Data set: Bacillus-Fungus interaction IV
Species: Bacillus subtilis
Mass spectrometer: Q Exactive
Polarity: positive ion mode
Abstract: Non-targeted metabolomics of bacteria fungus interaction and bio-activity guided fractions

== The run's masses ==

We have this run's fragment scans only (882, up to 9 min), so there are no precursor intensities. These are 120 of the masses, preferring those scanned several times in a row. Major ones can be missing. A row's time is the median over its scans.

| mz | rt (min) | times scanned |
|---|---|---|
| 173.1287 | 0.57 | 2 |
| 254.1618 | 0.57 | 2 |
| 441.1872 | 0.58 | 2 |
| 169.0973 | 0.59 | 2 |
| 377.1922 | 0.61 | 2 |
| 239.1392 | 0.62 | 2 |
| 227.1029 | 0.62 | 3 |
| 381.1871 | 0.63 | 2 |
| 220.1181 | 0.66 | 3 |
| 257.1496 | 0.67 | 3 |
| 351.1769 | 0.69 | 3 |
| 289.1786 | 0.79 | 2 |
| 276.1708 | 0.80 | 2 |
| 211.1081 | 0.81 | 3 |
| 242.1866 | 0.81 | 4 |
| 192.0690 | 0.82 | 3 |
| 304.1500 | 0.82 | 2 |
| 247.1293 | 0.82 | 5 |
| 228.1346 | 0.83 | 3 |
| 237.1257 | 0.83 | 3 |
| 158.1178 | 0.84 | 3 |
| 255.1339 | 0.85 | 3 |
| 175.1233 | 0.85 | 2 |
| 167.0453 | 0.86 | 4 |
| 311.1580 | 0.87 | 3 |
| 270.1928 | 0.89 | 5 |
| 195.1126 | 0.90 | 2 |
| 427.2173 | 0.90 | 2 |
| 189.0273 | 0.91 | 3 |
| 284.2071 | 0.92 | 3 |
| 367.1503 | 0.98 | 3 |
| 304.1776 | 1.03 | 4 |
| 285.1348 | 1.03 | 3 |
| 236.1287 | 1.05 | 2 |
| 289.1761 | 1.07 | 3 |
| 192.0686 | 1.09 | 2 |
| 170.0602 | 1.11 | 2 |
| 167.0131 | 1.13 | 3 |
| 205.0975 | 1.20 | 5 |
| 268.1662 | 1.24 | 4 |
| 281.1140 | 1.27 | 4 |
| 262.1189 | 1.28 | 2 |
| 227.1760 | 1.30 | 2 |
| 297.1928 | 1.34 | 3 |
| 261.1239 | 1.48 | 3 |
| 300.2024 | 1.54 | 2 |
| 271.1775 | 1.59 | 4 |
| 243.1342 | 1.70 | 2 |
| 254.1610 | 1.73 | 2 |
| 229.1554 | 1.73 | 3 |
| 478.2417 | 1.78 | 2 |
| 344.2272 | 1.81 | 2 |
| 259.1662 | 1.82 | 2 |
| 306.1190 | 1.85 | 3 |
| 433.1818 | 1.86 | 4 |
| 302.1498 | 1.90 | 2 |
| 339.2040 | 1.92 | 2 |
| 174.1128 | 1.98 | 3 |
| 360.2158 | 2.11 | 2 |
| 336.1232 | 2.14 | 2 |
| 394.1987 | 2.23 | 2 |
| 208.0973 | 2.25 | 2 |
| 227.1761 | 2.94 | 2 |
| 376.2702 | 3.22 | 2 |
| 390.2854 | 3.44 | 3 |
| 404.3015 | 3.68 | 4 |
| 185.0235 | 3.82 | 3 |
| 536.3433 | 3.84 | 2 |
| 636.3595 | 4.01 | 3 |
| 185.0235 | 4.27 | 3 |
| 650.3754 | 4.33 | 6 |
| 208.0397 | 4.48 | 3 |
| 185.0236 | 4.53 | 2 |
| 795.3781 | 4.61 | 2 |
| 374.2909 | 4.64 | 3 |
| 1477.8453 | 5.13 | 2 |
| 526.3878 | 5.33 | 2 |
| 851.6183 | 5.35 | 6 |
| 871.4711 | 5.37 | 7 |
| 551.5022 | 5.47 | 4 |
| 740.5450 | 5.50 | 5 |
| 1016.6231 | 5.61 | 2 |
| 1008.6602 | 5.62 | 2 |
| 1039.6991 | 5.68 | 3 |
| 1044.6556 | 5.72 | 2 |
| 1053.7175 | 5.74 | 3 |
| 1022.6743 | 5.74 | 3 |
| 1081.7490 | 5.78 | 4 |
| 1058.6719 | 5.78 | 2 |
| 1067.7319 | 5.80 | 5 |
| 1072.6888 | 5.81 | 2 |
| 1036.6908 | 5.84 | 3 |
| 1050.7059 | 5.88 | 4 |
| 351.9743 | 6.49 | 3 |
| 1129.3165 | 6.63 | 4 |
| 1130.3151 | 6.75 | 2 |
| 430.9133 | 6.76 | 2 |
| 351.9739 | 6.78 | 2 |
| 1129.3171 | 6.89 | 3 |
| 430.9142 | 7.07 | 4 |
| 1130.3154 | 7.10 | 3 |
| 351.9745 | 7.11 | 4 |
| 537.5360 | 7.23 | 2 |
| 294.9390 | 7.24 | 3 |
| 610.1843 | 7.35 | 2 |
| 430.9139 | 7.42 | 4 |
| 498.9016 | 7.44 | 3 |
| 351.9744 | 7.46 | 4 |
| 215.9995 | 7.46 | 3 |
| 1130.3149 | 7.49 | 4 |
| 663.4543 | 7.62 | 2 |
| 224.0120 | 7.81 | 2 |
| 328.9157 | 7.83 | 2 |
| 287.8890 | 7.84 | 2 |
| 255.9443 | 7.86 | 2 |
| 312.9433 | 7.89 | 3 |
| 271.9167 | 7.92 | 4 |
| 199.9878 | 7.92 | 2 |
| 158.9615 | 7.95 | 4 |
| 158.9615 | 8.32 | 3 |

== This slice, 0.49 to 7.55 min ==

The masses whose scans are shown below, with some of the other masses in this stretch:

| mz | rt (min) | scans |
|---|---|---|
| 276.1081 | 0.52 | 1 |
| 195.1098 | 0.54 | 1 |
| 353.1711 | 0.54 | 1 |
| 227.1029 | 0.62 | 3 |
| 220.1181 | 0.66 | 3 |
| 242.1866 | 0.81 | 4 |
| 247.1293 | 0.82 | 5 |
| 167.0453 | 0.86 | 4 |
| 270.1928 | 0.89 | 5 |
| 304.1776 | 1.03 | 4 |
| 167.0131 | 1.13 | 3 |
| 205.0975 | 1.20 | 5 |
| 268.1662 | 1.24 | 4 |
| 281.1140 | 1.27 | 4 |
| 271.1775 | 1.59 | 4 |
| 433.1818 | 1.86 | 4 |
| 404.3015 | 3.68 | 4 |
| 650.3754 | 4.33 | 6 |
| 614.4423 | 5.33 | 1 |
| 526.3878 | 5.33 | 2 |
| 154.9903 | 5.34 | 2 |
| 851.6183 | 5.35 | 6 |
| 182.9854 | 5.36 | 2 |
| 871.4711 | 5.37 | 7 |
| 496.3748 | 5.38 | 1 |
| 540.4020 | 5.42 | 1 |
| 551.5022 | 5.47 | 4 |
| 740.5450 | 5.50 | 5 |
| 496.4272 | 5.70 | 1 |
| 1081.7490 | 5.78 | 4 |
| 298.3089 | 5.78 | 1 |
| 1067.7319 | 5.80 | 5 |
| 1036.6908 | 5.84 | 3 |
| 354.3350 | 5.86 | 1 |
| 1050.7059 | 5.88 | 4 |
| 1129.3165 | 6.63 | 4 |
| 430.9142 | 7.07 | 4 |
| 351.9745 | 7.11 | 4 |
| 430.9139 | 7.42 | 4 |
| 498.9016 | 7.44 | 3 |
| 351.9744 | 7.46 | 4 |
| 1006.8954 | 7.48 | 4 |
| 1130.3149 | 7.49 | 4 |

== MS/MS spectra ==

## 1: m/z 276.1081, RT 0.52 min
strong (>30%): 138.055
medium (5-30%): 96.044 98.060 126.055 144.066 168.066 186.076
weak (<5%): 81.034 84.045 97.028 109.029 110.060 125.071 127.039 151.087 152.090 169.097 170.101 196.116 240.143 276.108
Likely N-Acetylmuramic Acid, CC(=O)NC1C(O)OC(CO)C(O)C1OC(C)C(=O)O (C11H19NO8, [M+H-H2O]+). Likely class: Organooxygen compounds.
Structure candidates, most likely first: N-Acetylmuramic Acid, CC(=O)NC1C(O)OC(CO)C(O)C1OC(C)C(=O)O as [M+H-H2O]+: 0.77; CC(O)=NC1C2OCC(O2)C(O)C1OC(C)C(=O)O as [M+H]+: 0.13; other: 0.10
Assigned peaks: 96.044 C5H6NO+; 98.060 C5H8NO+; 126.055 C6H8NO2+; 138.055 C7H8NO2+; 144.066 C6H10NO3+; 168.066 C8H10NO3+; 186.076 C8H12NO4+ loss of C3H6O3; 276.108 precursor

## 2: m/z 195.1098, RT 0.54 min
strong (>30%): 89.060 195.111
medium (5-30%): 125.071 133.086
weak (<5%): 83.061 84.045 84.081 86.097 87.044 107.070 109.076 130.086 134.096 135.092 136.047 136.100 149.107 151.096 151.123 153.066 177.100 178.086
[M+Na]+ of C8H16N2O2; best candidate, uncertain: N-(4-acetamidobutyl)acetamide, CC(=O)NCCCCNC(C)=O. Likely class: Carboxylic acids and derivatives. This ion alone may not settle the call.
Assigned peaks: 83.061 C4H7N2+; 84.045 C4H6NO+; 125.071 C6H9N2O+; 195.111 precursor

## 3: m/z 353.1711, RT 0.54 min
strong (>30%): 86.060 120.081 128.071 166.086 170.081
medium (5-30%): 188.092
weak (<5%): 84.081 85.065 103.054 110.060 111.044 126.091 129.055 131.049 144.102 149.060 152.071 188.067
Likely formula C17H24N2O6 ([M+H]+, ion C17H25N2O6+).
Assigned peaks: 86.060 C4H8NO+; 111.044 C6H7O2+; 120.081 C8H10N+; 128.071 C6H10NO2+; 166.086 C9H12NO2+; 170.081 C8H12NO3+; 188.092 C8H14NO4+

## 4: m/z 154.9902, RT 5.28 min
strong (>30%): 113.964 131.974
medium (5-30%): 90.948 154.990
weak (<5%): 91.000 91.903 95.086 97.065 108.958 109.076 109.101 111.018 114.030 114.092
Likely iron adduct ion: FeC4H7N2O+.

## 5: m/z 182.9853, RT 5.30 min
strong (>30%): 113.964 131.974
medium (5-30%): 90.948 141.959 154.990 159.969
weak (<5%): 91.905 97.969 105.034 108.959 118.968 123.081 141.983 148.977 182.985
Reads as inorganic or metal-containing ion.

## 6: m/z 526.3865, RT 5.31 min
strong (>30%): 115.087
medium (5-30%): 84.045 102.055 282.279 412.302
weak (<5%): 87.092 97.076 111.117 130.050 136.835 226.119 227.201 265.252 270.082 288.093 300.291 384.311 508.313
Fragments with one fitting formula: 115.087 C5H11N2O+, 102.055 C4H8NO2+, 84.045 C4H6NO+. Often a marker: 84.045 (glutamate or glutamine fragment); isomers are possible.

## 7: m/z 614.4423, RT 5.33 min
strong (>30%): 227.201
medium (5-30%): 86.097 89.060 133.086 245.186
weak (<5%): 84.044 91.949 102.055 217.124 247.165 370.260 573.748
Fragments with one fitting formula: 89.060 C4H9O2+, 86.097 C5H12N+.

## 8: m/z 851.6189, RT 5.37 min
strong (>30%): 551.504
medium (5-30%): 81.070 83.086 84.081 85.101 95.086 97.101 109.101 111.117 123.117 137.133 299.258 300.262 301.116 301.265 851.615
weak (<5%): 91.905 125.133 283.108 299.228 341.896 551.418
Likely formula C44H87N2O11P ([M+H]+, ion C44H88N2O11P+). This scan alone may not settle the call.
Structure candidates for C44H87N2O11P [M+H]+, most likely first: CCC(C)CCCCCCCCCCCCC(=O)OCC(COP(=O)(O)OCC(O)COC(=O)C(N)CCCCN)OC(=O)CCCCCCCCCCC(C)CC: 0.21; CCCCCCCCCCCCCCCC(=O)OCC(COP(=O)(O)OCC(O)COC(=O)C(N)CCCCN)OC(=O)CCCCCCCCCCCCCCC: 0.12; CCCCCCCCCCCCCCCCC(=O)OCC(COP(=O)(O)OCC(O)COC(=O)C(N)CCCCN)OC(=O)CCCCCCCCCCCCCC: 0.09; other: 0.58
Assigned peaks: 81.070 C6H9+; 83.086 C6H11+; 84.081 C5H10N+; 85.101 C6H13+; 95.086 C7H11+; 97.101 C7H13+; 109.101 C8H13+; 111.117 C8H15+; 123.117 C9H15+; 137.133 C10H17+; 299.258 C18H35O3+; 851.615 precursor

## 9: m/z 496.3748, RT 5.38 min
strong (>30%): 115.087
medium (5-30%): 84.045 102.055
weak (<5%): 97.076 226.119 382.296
Tentative composition C27H50N3O5+.
Assigned peaks: 84.045 C4H6NO+; 102.055 C4H8NO2+; 115.087 C5H11N2O+

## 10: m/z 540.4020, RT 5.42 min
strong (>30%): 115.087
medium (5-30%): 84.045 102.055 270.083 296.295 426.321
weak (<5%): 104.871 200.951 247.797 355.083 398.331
Fragments with one fitting formula: 115.087 C5H11N2O+, 102.055 C4H8NO2+, 84.045 C4H6NO+. Often a marker: 84.045 (glutamate or glutamine fragment); isomers are possible. Ranked ion formulas (unconfirmed): C29H54N3O6+ 0.15.

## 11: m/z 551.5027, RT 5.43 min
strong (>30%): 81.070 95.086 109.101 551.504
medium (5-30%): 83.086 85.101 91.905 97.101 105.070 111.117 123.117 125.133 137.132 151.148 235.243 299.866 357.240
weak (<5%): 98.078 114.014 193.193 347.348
Tentative composition C35H67O4+.
Assigned peaks: 81.070 C6H9+; 83.086 C6H11+; 85.101 C6H13+; 95.086 C7H11+; 97.101 C7H13+; 105.070 C8H9+; 109.101 C8H13+; 111.117 C8H15+; 123.117 C9H15+; 125.133 C9H17+; 137.132 C10H17+; 151.148 C11H19+; 235.243 C17H31+; 551.504 precursor

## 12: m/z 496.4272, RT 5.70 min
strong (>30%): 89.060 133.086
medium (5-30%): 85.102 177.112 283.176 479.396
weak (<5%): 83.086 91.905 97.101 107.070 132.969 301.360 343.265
Fragments with one fitting formula: 89.060 C4H9O2+, 85.102 C6H13+. Often a marker: 89.060 (polyethylene glycol unit); isomers are possible.

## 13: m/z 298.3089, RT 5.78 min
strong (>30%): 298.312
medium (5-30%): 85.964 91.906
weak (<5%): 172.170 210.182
Tentative composition C19H40NO+. This scan alone may not settle the call.

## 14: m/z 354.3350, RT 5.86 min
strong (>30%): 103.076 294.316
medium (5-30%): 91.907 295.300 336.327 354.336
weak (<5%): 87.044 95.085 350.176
Likely formula C22H43NO2 ([M+H]+, ion C22H44NO2+).
Assigned peaks: 87.044 C4H7O2+; 95.085 C7H11+; 103.076 C5H11O2+; 294.316 C20H40N+ loss of C2H4O2; 295.300 C20H39O+ loss of C2H5NO; 336.327 C22H42NO+ loss of H2O; 354.336 precursor

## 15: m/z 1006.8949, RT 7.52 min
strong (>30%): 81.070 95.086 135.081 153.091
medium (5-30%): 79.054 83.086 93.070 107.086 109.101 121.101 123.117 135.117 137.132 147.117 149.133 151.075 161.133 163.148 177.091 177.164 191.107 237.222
Fragments with one fitting formula: 163.148 C12H19+, 161.133 C12H17+, 149.133 C11H17+, 147.117 C11H15+, 137.132 C10H17+, 135.117 C10H15+, 123.117 C9H15+, 121.101 C9H13+, 109.101 C8H13+, 107.086 C8H11+, 95.086 C7H11+, 93.070 C7H9+, 83.086 C6H11+, 81.070 C6H9+, 79.054 C6H7+.

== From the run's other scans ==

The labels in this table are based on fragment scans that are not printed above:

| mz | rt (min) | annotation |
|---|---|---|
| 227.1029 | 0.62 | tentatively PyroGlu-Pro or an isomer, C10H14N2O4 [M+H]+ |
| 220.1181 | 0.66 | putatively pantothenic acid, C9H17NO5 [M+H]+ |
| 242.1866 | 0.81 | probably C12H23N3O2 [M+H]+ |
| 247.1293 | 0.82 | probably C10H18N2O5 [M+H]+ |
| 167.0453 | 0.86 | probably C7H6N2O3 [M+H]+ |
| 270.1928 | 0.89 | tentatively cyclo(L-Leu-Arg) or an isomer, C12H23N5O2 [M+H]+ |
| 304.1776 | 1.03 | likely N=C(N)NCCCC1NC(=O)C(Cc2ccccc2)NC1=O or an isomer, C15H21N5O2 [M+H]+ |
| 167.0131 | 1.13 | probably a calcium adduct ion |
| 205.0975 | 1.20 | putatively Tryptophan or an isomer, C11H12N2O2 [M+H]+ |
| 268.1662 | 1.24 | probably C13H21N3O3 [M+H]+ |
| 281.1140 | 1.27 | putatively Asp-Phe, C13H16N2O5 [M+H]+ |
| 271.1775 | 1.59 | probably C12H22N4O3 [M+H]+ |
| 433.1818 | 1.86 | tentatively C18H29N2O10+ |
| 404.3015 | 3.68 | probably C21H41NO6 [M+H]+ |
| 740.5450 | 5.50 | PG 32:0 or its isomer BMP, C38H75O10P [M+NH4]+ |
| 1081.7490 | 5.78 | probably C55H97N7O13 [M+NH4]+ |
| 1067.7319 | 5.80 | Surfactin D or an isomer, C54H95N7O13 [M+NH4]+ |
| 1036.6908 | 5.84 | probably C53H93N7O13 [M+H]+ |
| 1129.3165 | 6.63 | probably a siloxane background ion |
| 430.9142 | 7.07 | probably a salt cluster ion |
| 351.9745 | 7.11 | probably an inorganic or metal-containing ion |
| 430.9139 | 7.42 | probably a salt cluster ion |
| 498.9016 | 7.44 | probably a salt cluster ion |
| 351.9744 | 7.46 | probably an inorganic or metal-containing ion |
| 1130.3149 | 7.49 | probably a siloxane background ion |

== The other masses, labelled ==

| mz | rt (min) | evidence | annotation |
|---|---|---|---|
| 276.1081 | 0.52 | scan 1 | likely N-Acetylmuramic Acid, C11H19NO8 [M+H-H2O]+ |
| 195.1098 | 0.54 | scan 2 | tentatively N-(4-acetamidobutyl)acetamide, C8H16N2O2 [M+Na]+ |
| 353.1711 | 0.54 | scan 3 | probably C17H24N2O6 [M+H]+ |
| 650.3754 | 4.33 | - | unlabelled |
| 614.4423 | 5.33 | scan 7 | unlabelled |
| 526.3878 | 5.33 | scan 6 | unlabelled |
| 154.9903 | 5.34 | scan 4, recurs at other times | probably an iron adduct ion (perhaps background, or a peak's tail) |
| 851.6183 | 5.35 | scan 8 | probably C44H87N2O11P [M+H]+ |
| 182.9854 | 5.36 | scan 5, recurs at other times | probably an inorganic or metal-containing ion (perhaps background, or a peak's tail) |
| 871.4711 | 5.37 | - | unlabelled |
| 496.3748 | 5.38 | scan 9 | tentatively C27H50N3O5+ |
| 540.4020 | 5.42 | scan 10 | unlabelled |
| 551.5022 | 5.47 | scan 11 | tentatively C35H67O4+ |
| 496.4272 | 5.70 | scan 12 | unlabelled |
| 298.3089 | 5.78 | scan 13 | tentatively C19H40NO+ |
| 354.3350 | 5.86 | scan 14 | probably C22H43NO2 [M+H]+ |
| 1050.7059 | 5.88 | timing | probably [M+H]+ of the molecule that gives 1067.7319 (Surfactin D or an isomer) |
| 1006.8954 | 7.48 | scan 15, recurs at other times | unlabelled (perhaps background, or a peak's tail) |

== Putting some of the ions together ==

- At 5.80 min, 2 masses probably come from one molecule, Surfactin D or an isomer (C54H95N7O13): 1067.7319 [M+NH4]+ and 1050.7059 [M+H]+.